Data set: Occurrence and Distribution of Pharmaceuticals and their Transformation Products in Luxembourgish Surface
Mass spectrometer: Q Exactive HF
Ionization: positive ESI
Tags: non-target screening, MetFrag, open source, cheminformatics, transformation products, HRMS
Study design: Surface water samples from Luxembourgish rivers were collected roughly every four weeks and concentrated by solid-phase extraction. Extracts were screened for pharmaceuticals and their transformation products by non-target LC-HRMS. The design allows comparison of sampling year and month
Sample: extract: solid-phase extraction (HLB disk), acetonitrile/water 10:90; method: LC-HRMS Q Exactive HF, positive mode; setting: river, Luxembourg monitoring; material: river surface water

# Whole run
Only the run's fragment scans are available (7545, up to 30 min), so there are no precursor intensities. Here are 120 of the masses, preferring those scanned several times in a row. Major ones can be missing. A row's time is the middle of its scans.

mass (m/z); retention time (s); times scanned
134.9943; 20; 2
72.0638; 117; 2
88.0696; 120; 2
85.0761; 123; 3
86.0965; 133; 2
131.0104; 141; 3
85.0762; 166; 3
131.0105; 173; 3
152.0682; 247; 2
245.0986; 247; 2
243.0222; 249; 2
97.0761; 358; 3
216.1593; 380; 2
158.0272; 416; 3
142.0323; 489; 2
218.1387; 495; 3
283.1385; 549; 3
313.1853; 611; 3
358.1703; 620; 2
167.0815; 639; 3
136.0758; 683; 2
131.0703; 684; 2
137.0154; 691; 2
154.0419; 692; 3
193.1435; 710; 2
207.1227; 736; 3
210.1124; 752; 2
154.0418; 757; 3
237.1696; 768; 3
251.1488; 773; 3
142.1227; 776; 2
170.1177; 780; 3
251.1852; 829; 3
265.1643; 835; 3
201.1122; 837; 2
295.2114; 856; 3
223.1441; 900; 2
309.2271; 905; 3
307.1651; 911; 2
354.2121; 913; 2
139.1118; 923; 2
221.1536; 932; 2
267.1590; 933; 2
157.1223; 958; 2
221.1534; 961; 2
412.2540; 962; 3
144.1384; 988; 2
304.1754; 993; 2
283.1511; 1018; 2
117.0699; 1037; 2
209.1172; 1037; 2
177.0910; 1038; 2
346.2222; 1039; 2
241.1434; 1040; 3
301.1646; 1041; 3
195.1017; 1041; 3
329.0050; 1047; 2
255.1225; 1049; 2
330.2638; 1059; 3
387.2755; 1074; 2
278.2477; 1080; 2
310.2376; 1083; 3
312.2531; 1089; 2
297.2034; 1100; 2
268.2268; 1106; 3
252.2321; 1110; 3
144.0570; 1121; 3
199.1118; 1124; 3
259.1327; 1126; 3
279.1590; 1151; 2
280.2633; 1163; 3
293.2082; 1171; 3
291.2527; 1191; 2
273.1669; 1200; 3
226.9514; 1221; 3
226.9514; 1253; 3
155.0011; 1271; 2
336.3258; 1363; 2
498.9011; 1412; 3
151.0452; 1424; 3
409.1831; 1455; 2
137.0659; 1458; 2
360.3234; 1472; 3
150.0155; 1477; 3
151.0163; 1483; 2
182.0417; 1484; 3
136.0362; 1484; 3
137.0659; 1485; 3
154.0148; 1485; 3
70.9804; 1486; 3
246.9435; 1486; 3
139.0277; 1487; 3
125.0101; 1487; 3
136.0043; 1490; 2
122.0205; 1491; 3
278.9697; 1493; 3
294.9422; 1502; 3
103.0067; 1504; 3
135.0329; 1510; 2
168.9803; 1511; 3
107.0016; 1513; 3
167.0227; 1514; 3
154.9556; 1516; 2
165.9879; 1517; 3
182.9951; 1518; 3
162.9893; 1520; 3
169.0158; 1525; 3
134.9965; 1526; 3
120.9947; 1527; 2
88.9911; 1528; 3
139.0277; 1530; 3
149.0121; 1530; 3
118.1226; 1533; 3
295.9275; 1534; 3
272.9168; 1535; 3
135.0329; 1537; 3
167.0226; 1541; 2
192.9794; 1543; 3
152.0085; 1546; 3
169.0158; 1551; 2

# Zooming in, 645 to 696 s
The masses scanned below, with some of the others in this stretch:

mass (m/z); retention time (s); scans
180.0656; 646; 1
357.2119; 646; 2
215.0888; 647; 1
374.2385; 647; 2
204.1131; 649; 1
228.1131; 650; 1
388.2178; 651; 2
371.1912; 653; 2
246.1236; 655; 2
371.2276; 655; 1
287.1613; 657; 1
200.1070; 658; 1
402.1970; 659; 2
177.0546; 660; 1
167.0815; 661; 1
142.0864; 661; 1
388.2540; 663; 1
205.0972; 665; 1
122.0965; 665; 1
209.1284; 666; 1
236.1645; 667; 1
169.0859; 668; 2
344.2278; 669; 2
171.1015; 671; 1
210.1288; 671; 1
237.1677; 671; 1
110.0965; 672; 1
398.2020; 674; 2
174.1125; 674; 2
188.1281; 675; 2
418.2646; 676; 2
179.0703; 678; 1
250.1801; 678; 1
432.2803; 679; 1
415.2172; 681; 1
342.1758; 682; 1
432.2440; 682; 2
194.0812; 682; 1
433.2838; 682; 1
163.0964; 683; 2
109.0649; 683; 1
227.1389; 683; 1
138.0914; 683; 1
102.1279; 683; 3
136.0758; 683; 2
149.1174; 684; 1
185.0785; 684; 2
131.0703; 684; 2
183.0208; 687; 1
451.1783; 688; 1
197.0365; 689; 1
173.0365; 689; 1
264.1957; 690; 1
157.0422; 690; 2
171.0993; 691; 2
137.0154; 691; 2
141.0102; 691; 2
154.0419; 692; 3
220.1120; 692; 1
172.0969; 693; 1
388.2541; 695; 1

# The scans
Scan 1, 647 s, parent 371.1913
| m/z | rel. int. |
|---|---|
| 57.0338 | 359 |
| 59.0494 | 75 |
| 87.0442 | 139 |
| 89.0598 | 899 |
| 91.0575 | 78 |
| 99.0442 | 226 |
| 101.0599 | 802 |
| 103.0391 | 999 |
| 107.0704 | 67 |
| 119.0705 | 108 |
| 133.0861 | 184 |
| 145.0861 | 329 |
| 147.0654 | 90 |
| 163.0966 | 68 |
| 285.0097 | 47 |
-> C15H31O10+; most likely C15H30O10 as [M+H]+. No structure assigned. Estimated probability 0.98.
Peak assignments: 57.0338: C3H5O+ | 59.0494: C3H7O+ | 87.0442: C4H7O2+ | 89.0598: C4H9O2+ | 99.0442: C5H7O2+ | 101.0599: C5H9O2+ | 103.0391: C4H7O3+ | 107.0704: C4H11O3+ | 119.0705: C5H11O3+ | 133.0861: C6H13O3+ | 145.0861: C7H13O3+ | 147.0654: C6H11O4+ | 163.0966: C7H15O4+

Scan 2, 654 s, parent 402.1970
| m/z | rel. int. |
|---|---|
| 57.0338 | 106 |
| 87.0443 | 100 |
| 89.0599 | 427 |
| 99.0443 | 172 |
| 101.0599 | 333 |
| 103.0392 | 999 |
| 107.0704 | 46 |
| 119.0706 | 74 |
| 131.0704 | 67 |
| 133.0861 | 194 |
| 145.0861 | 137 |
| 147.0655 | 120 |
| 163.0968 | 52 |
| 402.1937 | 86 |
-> C15H32NO11+; most likely C15H28O11 as [M+NH4]+. No structure assigned. Estimated probability 0.80.
Peak assignments: 57.0338: C3H5O+ | 87.0443: C4H7O2+ | 89.0599: C4H9O2+ | 99.0443: C5H7O2+ | 101.0599: C5H9O2+ | 103.0392: C4H7O3+ | 107.0704: C4H11O3+ | 119.0706: C5H11O3+ | 131.0704: C6H11O3+ | 133.0861: C6H13O3+ | 145.0861: C7H13O3+ | 147.0655: C6H11O4+ | 163.0968: C7H15O4+ | 402.1937: precursor

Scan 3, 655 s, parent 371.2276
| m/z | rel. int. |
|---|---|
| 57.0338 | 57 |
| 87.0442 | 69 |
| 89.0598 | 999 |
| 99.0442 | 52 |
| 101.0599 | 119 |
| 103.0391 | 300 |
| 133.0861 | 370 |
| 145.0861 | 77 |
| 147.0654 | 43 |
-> Likely Octaethylene glycol, OCCOCCOCCOCCOCCOCCOCCOCCO or a close isomer (C16H34O9, [M+H]+). Estimated probability 0.89. Class: Organooxygen compounds.
Structure candidates for C16H34O9 [M+H]+, most likely first: Octaethylene glycol, OCCOCCOCCOCCOCCOCCOCCOCCO, p=0.44 | something else, p=0.56
Peak assignments: 57.0338: C3H5O+ | 87.0442: C4H7O2+ | 89.0598: C4H9O2+ | 99.0442: C5H7O2+ | 101.0599: C5H9O2+ | 103.0391: C4H7O3+ | 133.0861: C6H13O3+ | 145.0861: C7H13O3+ | 147.0654: C6H11O4+

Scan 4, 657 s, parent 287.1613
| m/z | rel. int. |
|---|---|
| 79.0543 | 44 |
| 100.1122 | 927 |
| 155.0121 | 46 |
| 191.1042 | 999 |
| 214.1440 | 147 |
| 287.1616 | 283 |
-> [M+H]+ of C14H18N6O; best candidate, uncertain: abacavir, Nc1nc(NC2CC2)c2ncn(C3C=CC(CO)C3)c2n1. Estimated probability 0.70. Class: Nucleoside and nucleotide analogues.
Structure candidates for C14H18N6O [M+H]+, most likely first: abacavir, Nc1nc(NC2CC2)c2ncn(C3C=CC(CO)C3)c2n1, p=0.70 | something else, p=0.30
Peak assignments: 79.0543: C6H7+ | 100.1122: C6H14N+ | 191.1042: C8H11N6+ (C6H8O lost) | 287.1616: precursor

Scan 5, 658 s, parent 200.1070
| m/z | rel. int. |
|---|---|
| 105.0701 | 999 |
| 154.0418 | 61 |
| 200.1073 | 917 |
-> The ion is C13H14NO+. Estimated probability 0.99.
Peak assignments: 105.0701: C8H9+ (C5H5NO lost) | 200.1073: precursor

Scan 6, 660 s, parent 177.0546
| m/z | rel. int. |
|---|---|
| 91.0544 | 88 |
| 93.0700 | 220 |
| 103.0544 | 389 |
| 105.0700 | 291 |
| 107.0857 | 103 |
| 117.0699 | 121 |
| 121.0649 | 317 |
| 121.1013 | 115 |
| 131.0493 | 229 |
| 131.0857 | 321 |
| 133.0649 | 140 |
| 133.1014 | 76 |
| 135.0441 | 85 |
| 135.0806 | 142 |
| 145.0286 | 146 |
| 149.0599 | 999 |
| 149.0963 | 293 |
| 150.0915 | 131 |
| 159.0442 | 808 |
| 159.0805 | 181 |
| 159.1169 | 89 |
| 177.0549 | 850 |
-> The ion is C10H9O3+. Estimated probability 1.00.
Peak assignments: 91.0544: C7H7+ (C3H2O3 lost) | 93.0700: C7H9+ (C3O3 lost) | 103.0544: C8H7+ (C2H2O3 lost) | 105.0700: C8H9+ (C2O3 lost) | 121.0649: C8H9O+ (C2O2 lost) | 131.0493: C9H7O+ (CH2O2 lost) | 133.0649: C9H9O+ (CO2 lost) | 135.0441: C8H7O2+ (C2H2O lost) | 145.0286: C9H5O2+ (CH4O lost) | 149.0599: C9H9O2+ (CO lost) | 159.0442: C10H7O2+ (H2O lost) | 177.0549: precursor

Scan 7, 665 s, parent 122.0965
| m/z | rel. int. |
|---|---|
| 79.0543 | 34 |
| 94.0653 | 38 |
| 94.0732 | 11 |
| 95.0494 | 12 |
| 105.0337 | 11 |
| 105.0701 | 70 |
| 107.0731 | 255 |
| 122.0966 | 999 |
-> C8H12N+; most likely C8H11N as [M+H]+. No structure assigned. Estimated probability 0.95. Class: Benzene and substituted derivatives.
Structure candidates for C8H11N [M+H]+, most likely first: 2,5-Xylidine, Cc1ccc(C)c(N)c1, p=0.29 | 2,3-Xylidine, Cc1cccc(N)c1C, p=0.11 | 2,6-Xylidine, Cc1cccc(C)c1N, p=0.08 | 3,5-Xylidine, Cc1cc(C)cc(N)c1, p=0.06 | 2,4-Dimethylaniline, Cc1ccc(N)c(C)c1, p=0.05 | something else, p=0.41
Peak assignments: 79.0543: C6H7+ (C2H5N lost) | 94.0653: C6H8N+ (C2H4 lost) | 105.0701: C8H9+ (NH3 lost) | 107.0731: C7H9N+• | 122.0966: precursor

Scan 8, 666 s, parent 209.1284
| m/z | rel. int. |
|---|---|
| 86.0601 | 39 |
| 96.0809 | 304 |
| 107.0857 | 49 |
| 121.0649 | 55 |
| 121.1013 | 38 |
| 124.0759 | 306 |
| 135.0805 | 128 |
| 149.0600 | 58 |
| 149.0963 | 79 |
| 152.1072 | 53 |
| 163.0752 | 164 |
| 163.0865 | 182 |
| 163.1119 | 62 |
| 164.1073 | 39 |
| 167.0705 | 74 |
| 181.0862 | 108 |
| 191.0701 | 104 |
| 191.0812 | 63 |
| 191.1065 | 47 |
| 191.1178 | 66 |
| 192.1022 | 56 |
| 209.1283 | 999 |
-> The ion is C11H17N2O2+. Estimated probability 0.98.
Peak assignments: 86.0601: C4H8NO+ | 96.0809: C6H10N+ | 107.0857: C8H11+ | 121.0649: C8H9O+ (C3H8N2O lost) | 121.1013: C9H13+ (C2H4N2O2 lost) | 124.0759: C7H10NO+ (C4H7NO lost) | 135.0805: C9H11O+ (C2H6N2O lost) | 149.0600: C9H9O2+ (C2H8N2 lost) | 149.0963: C10H13O+ (CH4N2O lost) | 152.1072: C9H14NO+ (C2H3NO lost) | 163.0752: C10H11O2+ (CH6N2 lost) | 163.0865: C9H11N2O+ (C2H6O lost) | 164.1073: C10H14NO+ (CH3NO lost) | 191.1178: C11H15N2O+ (H2O lost) | 192.1022: C11H14NO2+ (NH3 lost) | 209.1283: precursor

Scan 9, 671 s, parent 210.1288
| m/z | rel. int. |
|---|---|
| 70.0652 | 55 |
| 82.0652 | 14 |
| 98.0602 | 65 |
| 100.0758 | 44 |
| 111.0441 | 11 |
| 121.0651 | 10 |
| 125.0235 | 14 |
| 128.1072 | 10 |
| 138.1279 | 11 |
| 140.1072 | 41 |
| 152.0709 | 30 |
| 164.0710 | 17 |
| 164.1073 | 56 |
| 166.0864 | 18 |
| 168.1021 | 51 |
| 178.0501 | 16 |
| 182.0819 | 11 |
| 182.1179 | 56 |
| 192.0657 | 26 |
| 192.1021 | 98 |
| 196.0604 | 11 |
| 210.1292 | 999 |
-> Tentative composition C12H17FNO+. This spectrum alone may not be enough to confirm it.

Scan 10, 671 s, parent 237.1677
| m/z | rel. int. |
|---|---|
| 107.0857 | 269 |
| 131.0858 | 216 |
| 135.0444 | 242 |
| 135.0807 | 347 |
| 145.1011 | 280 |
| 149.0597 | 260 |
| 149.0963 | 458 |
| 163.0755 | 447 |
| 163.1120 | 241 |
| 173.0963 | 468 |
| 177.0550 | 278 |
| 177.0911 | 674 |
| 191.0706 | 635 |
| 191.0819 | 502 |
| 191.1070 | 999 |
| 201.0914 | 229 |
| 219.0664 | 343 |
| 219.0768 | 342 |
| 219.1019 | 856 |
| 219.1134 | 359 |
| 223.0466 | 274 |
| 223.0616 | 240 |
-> Low-mass fragments fit 107.0857 C8H11+. No formula scored well. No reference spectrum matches.

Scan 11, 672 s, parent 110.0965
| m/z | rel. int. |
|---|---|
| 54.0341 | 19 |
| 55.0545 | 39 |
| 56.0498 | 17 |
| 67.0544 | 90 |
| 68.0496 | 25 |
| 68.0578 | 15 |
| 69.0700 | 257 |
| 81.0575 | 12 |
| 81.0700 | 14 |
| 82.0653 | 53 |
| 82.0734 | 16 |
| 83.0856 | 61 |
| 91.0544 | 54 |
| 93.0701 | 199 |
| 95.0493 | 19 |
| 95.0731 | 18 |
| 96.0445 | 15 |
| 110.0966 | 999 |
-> The ion is C7H12N+. Estimated probability 1.00. Class: Organonitrogen compounds.
Peak assignments: 54.0341: C3H4N+ (C4H8 lost) | 55.0545: C4H7+ (C3H5N lost) | 56.0498: C3H6N+ (C4H6 lost) | 67.0544: C5H7+ (C2H5N lost) | 68.0496: C4H6N+ (C3H6 lost) | 69.0700: C5H9+ (C2H3N lost) | 81.0700: C6H9+ (CH3N lost) | 82.0653: C5H8N+ (C2H4 lost) | 83.0856: C6H11+ (HCN lost) | 93.0701: C7H9+ (NH3 lost) | 110.0966: precursor

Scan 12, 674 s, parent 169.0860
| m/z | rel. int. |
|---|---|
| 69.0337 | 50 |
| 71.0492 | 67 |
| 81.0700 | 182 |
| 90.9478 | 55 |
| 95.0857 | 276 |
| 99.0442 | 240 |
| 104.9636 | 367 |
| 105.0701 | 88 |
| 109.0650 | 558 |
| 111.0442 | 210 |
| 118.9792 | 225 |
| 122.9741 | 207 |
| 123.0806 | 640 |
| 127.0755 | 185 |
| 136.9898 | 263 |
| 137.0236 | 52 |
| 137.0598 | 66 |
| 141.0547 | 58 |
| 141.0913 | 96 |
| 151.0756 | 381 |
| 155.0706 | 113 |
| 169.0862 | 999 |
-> C9H13O3+; most likely C9H12O3 as [M+H]+. No structure assigned. Estimated probability 0.74.
Structure candidates for C9H12O3 [M+H]+, most likely first: Epoxyoxophorone, CC1(C)CC(=O)C2OC2(C)C1=O, p=0.10 | something else, p=0.90
Peak assignments: 69.0337: C4H5O+ | 71.0492: C4H7O+ (C5H6O2 lost) | 81.0700: C6H9+ (C3H4O3 lost) | 95.0857: C7H11+ (C2H2O3 lost) | 99.0442: C5H7O2+ (C4H6O lost) | 105.0701: C8H9+ (CH2O2 + H2O lost) | 109.0650: C7H9O+ (C2H4O2 lost) | 111.0442: C6H7O2+ (C3H6O lost) | 123.0806: C8H11O+ (CH2O2 lost) | 127.0755: C7H11O2+ (C2H2O lost) | 137.0598: C8H9O2+ (CH4O lost) | 141.0547: C7H9O3+ (C2H4 lost) | 141.0913: C8H13O2+ (CO lost) | 151.0756: C9H11O2+ (H2O lost) | 155.0706: C8H11O3+ (CH2 lost) | 169.0862: precursor

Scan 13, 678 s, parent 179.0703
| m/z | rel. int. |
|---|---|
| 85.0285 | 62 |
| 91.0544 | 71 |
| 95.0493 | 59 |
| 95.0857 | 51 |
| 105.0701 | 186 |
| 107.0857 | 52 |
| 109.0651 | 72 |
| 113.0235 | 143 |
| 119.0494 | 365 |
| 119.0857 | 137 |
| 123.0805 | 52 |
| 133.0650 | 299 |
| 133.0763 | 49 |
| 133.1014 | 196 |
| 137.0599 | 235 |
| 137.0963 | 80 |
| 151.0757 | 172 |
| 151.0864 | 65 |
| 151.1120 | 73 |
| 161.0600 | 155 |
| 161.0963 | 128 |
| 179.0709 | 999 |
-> The ion is C10H11O3+. Estimated probability 1.00.
Peak assignments: 85.0285: C4H5O2+ (C6H6O lost) | 91.0544: C7H7+ (C3H4O3 lost) | 95.0493: C6H7O+ (C4H4O2 lost) | 95.0857: C7H11+ (C3O3 lost) | 105.0701: C8H9+ (C2H2O3 lost) | 107.0857: C8H11+ (C2O3 lost) | 109.0651: C7H9O+ (C3H2O2 lost) | 113.0235: C5H5O3+ (C5H6 lost) | 119.0494: C8H7O+ (C2H4O2 lost) | 123.0805: C8H11O+ (C2O2 lost) | 133.0650: C9H9O+ (CH2O2 lost) | 137.0599: C8H9O2+ (C2H2O lost) | 151.0757: C9H11O2+ (CO lost) | 161.0600: C10H9O2+ (H2O lost) | 179.0709: precursor

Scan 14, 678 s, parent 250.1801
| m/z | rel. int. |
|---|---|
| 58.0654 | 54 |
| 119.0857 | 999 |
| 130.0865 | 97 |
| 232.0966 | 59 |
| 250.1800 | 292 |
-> The ion is C15H24NO2+. This scan alone may not settle the call. Estimated probability 0.97.
Peak assignments: 58.0654: C3H8N+ | 119.0857: C9H11+ | 130.0865: C6H12NO2+ | 250.1800: precursor

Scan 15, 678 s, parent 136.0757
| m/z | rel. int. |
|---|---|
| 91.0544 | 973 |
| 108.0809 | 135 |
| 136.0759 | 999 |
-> The ion is C8H10NO+. Estimated probability 1.00. Class: Benzene and substituted derivatives.
Peak assignments: 91.0544: C7H7+ (CH3NO lost) | 108.0809: C7H10N+ (CO lost) | 136.0759: precursor

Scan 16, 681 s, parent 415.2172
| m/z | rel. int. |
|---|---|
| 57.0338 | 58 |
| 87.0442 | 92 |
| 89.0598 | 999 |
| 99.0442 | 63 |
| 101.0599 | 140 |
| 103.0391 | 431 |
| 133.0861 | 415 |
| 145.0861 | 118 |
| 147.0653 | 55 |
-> C17H35O11+; most likely C17H34O11 as [M+H]+. No structure assigned. Estimated probability 0.99. Class: Glycerolipids.
Peak assignments: 57.0338: C3H5O+ | 87.0442: C4H7O2+ | 89.0598: C4H9O2+ | 99.0442: C5H7O2+ | 101.0599: C5H9O2+ | 103.0391: C4H7O3+ | 133.0861: C6H13O3+ | 145.0861: C7H13O3+ | 147.0653: C6H11O4+

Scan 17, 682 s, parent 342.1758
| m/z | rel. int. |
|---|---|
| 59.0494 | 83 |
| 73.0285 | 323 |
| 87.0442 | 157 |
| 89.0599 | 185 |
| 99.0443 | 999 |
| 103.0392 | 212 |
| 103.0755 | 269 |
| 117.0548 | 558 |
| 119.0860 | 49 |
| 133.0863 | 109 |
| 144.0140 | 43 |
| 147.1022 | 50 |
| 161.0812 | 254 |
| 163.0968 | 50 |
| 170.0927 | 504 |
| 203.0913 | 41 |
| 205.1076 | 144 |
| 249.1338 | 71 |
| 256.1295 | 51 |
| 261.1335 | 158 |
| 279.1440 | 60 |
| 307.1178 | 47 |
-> C13H28NO9+; most likely C13H24O9 as [M+NH4]+. No structure assigned. Estimated probability 0.78.
Peak assignments: 59.0494: C3H7O+ | 73.0285: C3H5O2+ | 87.0442: C4H7O2+ | 89.0599: C4H9O2+ | 99.0443: C5H7O2+ | 103.0392: C4H7O3+ | 103.0755: C5H11O2+ | 117.0548: C5H9O3+ | 119.0860: C9H11+ | 133.0863: C6H13O3+ | 147.1022: C7H15O3+ | 161.0812: C7H13O4+ | 163.0968: C7H15O4+ | 205.1076: C9H17O5+ | 249.1338: C11H21O6+ (C2H7NO3 lost) | 261.1335: C12H21O6+ | 279.1440: C12H23O7+ (CH5NO2 lost)

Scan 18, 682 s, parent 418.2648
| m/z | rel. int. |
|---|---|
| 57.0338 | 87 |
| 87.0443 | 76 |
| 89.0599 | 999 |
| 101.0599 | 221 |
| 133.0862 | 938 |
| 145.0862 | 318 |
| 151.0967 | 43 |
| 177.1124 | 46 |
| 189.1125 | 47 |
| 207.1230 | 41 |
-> C17H40NO10+; most likely C17H36O10 as [M+NH4]+. No structure assigned. Estimated probability 0.99. Class: Glycerolipids.
Structure candidates for C17H36O10 [M+NH4]+, most likely first: OCCOCCOCCOCCOCCOCC(O)COCCOCCO (in silico), p=0.08 | OCCOCCOCCOCCOCC(O)COCCOCCOCCO (in silico), p=0.07 | something else, p=0.85
Peak assignments: 57.0338: C3H5O+ | 87.0443: C4H7O2+ | 89.0599: C4H9O2+ | 101.0599: C5H9O2+ | 133.0862: C6H13O3+ | 145.0862: C7H13O3+ | 151.0967: C6H15O4+ | 177.1124: C8H17O4+ | 189.1125: C9H17O4+ | 207.1230: C9H19O5+

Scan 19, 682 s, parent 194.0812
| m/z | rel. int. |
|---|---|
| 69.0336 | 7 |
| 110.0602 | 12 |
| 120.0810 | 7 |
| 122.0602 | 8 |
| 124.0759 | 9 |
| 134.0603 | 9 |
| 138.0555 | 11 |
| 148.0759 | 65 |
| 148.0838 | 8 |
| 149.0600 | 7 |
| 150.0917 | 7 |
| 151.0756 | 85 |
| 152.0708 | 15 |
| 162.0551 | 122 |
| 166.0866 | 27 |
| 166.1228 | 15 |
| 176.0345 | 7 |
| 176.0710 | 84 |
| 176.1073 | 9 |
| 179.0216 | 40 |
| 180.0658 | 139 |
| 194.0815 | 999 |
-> The ion is C10H12NO3+. Estimated probability 0.99.
Peak assignments: 69.0336: C4H5O+ | 110.0602: C6H8NO+ (C4H4O2 lost) | 120.0810: C8H10N+ (C2H2O3 lost) | 122.0602: C7H8NO+ (C3H4O2 lost) | 124.0759: C7H10NO+ (C3H2O2 lost) | 134.0603: C8H8NO+ (C2H4O2 lost) | 138.0555: C7H8NO2+ (C3H4O lost) | 148.0759: C9H10NO+ (CH2O2 lost) | 149.0600: C9H9O2+ (CH3NO lost) | 150.0917: C9H12NO+ (CO2 lost) | 151.0756: C9H11O2+ (HNCO lost) | 152.0708: C8H10NO2+ (C2H2O lost) | 162.0551: C9H8NO2+ (CH4O lost) | 166.0866: C9H12NO2+ (CO lost) | 176.0710: C10H10NO2+ (H2O lost) | 180.0658: C9H10NO3+ (CH2 lost) | 194.0815: precursor

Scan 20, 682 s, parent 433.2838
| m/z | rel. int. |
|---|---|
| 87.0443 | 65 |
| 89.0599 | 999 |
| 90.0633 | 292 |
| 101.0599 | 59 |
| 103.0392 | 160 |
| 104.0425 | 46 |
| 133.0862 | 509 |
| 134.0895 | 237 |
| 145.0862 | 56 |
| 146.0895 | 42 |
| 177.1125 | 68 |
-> [M+NH4]+ of C18H38O10, probably Nonaethylene glycol, OCCOCCOCCOCCOCCOCCOCCOCCOCCO. Estimated probability 0.76. Class: Organooxygen compounds. The selected precursor is its M+1 isotope peak.

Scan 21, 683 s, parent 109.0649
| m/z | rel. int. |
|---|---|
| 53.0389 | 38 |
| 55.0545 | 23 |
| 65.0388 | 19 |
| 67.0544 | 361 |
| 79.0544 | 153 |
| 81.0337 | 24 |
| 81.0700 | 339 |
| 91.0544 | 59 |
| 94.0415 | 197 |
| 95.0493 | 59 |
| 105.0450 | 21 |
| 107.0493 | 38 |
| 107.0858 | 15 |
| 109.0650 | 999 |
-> C7H9O+; most likely C7H8O as [M+H]+. No structure assigned. Estimated probability 0.99.
Peak assignments: 53.0389: C4H5+ (C3H4O lost) | 55.0545: C4H7+ (C3H2O lost) | 65.0388: C5H5+ (C2H4O lost) | 67.0544: C5H7+ (C2H2O lost) | 79.0544: C6H7+ (CH2O lost) | 81.0337: C5H5O+ (C2H4 lost) | 81.0700: C6H9+ (CO lost) | 91.0544: C7H7+ (H2O lost) | 94.0415: C6H6O+• | 95.0493: C6H7O+ (CH2 lost) | 109.0650: precursor

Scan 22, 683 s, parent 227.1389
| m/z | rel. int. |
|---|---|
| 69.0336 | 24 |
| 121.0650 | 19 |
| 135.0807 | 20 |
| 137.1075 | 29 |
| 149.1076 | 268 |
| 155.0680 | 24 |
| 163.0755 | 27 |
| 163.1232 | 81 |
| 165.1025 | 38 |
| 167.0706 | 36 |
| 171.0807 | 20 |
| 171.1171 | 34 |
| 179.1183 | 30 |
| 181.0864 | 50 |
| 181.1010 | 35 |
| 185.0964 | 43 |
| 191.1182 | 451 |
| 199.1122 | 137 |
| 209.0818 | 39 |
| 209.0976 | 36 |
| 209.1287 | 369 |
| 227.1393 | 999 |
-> C11H19N2O3+; most likely C11H18N2O3 as [M+H]+. No structure assigned. Estimated probability 0.93. Class: Diazines.
Structure candidates for C11H18N2O3 [M+H]+, most likely first: Cc1nc(C)c(CC(O)C(O)CO)nc1C (in silico), p=0.12 | something else, p=0.88
Peak assignments: 69.0336: C4H5O+ | 121.0650: C8H9O+ | 135.0807: C9H11O+ (C2H8N2O2 lost) | 137.1075: C8H13N2+ (C3H6O3 lost) | 149.1076: C9H13N2+ (C2H6O3 lost) | 163.0755: C10H11O2+ | 163.1232: C10H15N2+ (CH2O2 + H2O lost) | 165.1025: C9H13N2O+ (C2H6O2 lost) | 167.0706: C9H11O3+ (C2H8N2 lost) | 179.1183: C10H15N2O+ (CH4O2 lost) | 181.0864: C10H13O3+ (CH6N2 lost) | 191.1182: C11H15N2O+ (2 H2O lost) | 209.1287: C11H17N2O2+ (H2O lost) | 227.1393: precursor

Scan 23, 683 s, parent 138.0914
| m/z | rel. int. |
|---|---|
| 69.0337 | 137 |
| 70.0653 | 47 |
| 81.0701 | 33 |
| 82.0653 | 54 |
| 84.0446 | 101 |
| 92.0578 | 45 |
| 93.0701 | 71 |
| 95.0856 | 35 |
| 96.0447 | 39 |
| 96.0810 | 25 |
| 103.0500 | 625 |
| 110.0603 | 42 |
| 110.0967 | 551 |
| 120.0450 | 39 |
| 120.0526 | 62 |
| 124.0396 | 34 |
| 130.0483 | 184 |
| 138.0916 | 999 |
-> The ion is C8H12NO+. Estimated probability 1.00.
Peak assignments: 69.0337: C4H5O+ (C4H7N lost) | 70.0653: C4H8N+ (C4H4O lost) | 81.0701: C6H9+ (C2H3NO lost) | 82.0653: C5H8N+ (C3H4O lost) | 84.0446: C4H6NO+ (C4H6 lost) | 93.0701: C7H9+ (CH3NO lost) | 95.0856: C7H11+ (HNCO lost) | 96.0447: C5H6NO+ (C3H6 lost) | 96.0810: C6H10N+ (C2H2O lost) | 110.0603: C6H8NO+ (C2H4 lost) | 110.0967: C7H12N+ (CO lost) | 138.0916: precursor

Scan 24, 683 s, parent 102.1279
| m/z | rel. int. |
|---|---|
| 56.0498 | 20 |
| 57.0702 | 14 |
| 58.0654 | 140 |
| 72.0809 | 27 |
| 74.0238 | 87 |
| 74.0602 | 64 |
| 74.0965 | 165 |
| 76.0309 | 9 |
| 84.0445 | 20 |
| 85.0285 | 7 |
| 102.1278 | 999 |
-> C6H16N+; most likely C6H15N as [M+H]+. No structure assigned. Estimated probability 0.98. Class: Organonitrogen compounds.
Structure candidates for C6H15N [M+H]+, most likely first: Triethylamine, CCN(CC)CC, p=0.57 | hexylamine, CCCCCCN, p=0.04 | something else, p=0.39
Peak assignments: 57.0702: C4H9+ (C2H7N lost) | 58.0654: C3H8N+ (C3H8 lost) | 72.0809: C4H10N+ (C2H6 lost) | 74.0965: C4H12N+ (C2H4 lost) | 102.1278: precursor

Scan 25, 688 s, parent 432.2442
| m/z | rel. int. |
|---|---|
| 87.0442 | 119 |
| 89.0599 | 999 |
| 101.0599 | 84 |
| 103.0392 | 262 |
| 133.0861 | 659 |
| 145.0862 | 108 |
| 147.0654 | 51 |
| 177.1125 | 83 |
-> Comes out with scan 16, and the two masses fit one molecule, C17H34O11, as [M+H]+ there and [M+NH4]+ here. So this ion is probably C17H38NO11+.
Peak assignments: 87.0442: C4H7O2+ | 89.0599: C4H9O2+ | 101.0599: C5H9O2+ | 103.0392: C4H7O3+ | 133.0861: C6H13O3+ | 145.0862: C7H13O3+ | 147.0654: C6H11O4+ | 177.1125: C8H17O4+

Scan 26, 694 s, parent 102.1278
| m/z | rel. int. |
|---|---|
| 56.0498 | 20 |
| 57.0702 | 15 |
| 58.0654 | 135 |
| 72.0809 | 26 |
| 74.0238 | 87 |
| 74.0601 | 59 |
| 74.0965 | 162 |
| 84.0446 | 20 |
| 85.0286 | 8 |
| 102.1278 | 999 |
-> C6H16N+; most likely C6H15N as [M+H]+. No structure assigned. Estimated probability 0.99. Class: Organonitrogen compounds.
Structure candidates for C6H15N [M+H]+, most likely first: Triethylamine, CCN(CC)CC, p=0.57 | hexylamine, CCCCCCN, p=0.04 | something else, p=0.39
Peak assignments: 57.0702: C4H9+ (C2H7N lost) | 58.0654: C3H8N+ (C3H8 lost) | 72.0809: C4H10N+ (C2H6 lost) | 74.0965: C4H12N+ (C2H4 lost) | 102.1278: precursor

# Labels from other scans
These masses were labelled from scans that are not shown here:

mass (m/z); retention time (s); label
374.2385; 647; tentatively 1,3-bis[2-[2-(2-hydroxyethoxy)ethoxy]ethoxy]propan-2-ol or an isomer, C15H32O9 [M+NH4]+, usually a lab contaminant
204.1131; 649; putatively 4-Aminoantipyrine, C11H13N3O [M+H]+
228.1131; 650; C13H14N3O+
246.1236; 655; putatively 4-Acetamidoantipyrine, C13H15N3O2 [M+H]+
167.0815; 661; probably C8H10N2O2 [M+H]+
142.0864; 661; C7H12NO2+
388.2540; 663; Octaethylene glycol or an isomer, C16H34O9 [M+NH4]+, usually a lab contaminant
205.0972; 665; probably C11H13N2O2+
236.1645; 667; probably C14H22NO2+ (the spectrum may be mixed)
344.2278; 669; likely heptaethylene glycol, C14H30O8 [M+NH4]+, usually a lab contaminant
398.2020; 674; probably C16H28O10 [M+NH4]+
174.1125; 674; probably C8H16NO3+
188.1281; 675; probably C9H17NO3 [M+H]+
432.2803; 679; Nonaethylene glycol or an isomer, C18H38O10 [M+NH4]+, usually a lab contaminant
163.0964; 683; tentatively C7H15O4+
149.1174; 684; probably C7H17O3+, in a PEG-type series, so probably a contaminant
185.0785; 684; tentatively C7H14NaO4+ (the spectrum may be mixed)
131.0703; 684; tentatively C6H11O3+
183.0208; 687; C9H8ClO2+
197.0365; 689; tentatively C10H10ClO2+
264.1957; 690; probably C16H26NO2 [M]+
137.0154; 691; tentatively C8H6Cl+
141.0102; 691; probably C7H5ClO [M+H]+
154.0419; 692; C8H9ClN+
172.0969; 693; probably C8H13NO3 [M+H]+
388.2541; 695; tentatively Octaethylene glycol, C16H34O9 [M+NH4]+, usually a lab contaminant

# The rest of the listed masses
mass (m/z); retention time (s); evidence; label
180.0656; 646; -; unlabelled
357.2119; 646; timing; probably [M+H]+ of the molecule that gives 374.2385 (C15H32O9), usually a lab contaminant
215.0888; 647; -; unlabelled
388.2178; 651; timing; probably [M+NH4]+ of the molecule that gives 371.1912 (C15H30O10)
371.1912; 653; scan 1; probably C15H30O10 [M+H]+
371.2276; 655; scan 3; likely Octaethylene glycol or an isomer, C16H34O9 [M+H]+, usually a lab contaminant
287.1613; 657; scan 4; tentatively abacavir, C14H18N6O [M+H]+
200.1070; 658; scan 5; C13H14NO+
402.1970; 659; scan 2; probably C15H28O11 [M+NH4]+
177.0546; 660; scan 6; C10H9O3+
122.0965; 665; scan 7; probably C8H11N [M+H]+
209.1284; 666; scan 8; C11H17N2O2+
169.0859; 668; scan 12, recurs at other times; probably C9H12O3 [M+H]+ (perhaps background, or a peak's tail)
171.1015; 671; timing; probably [M+H-NH3]+ of the molecule that gives 188.1281 (C9H17NO3)
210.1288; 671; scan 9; tentatively C12H17FNO+
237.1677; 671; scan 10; unlabelled
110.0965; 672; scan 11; C7H12N+
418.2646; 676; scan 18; probably C17H36O10 [M+NH4]+, in a PEG-type series, so probably a contaminant
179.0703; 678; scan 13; C10H11O3+
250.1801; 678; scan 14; probably C15H24NO2+
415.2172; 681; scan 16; probably C17H34O11 [M+H]+
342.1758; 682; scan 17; probably C13H24O9 [M+NH4]+
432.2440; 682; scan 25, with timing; probably [M+NH4]+ of the molecule that gives 415.2172 (C17H34O11)
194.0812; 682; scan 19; C10H12NO3+
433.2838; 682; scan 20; perhaps an isotope peak of C18H42NO10+
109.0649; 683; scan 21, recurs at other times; probably C7H8O [M+H]+ (perhaps background, or a peak's tail)
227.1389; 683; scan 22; probably C11H18N2O3 [M+H]+
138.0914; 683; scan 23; C8H12NO+
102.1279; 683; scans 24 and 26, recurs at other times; probably C6H15N [M+H]+ (perhaps background, or a peak's tail)
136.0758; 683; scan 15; C8H10NO+
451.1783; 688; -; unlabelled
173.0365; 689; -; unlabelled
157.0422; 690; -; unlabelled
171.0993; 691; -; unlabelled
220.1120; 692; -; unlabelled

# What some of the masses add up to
- At 647 s, 2 masses probably come from one molecule, tentatively 1,3-bis[2-[2-(2-hydroxyethoxy)ethoxy]ethoxy]propan-2-ol or an isomer (C15H32O9), usually a lab contaminant: 374.2385 [M+NH4]+ and 357.2119 [M+H]+.
- At 653 s, 2 masses probably come from one molecule, C15H30O10: 371.1912 [M+H]+ and 388.2178 [M+NH4]+.
- At 675 s, 2 masses probably come from one molecule, C9H17NO3: 188.1281 [M+H]+ and 171.1015 [M+H-NH3]+.
- At 681 s, 2 masses probably come from one molecule, C17H34O11: 415.2172 [M+H]+ and 432.2440 [M+NH4]+.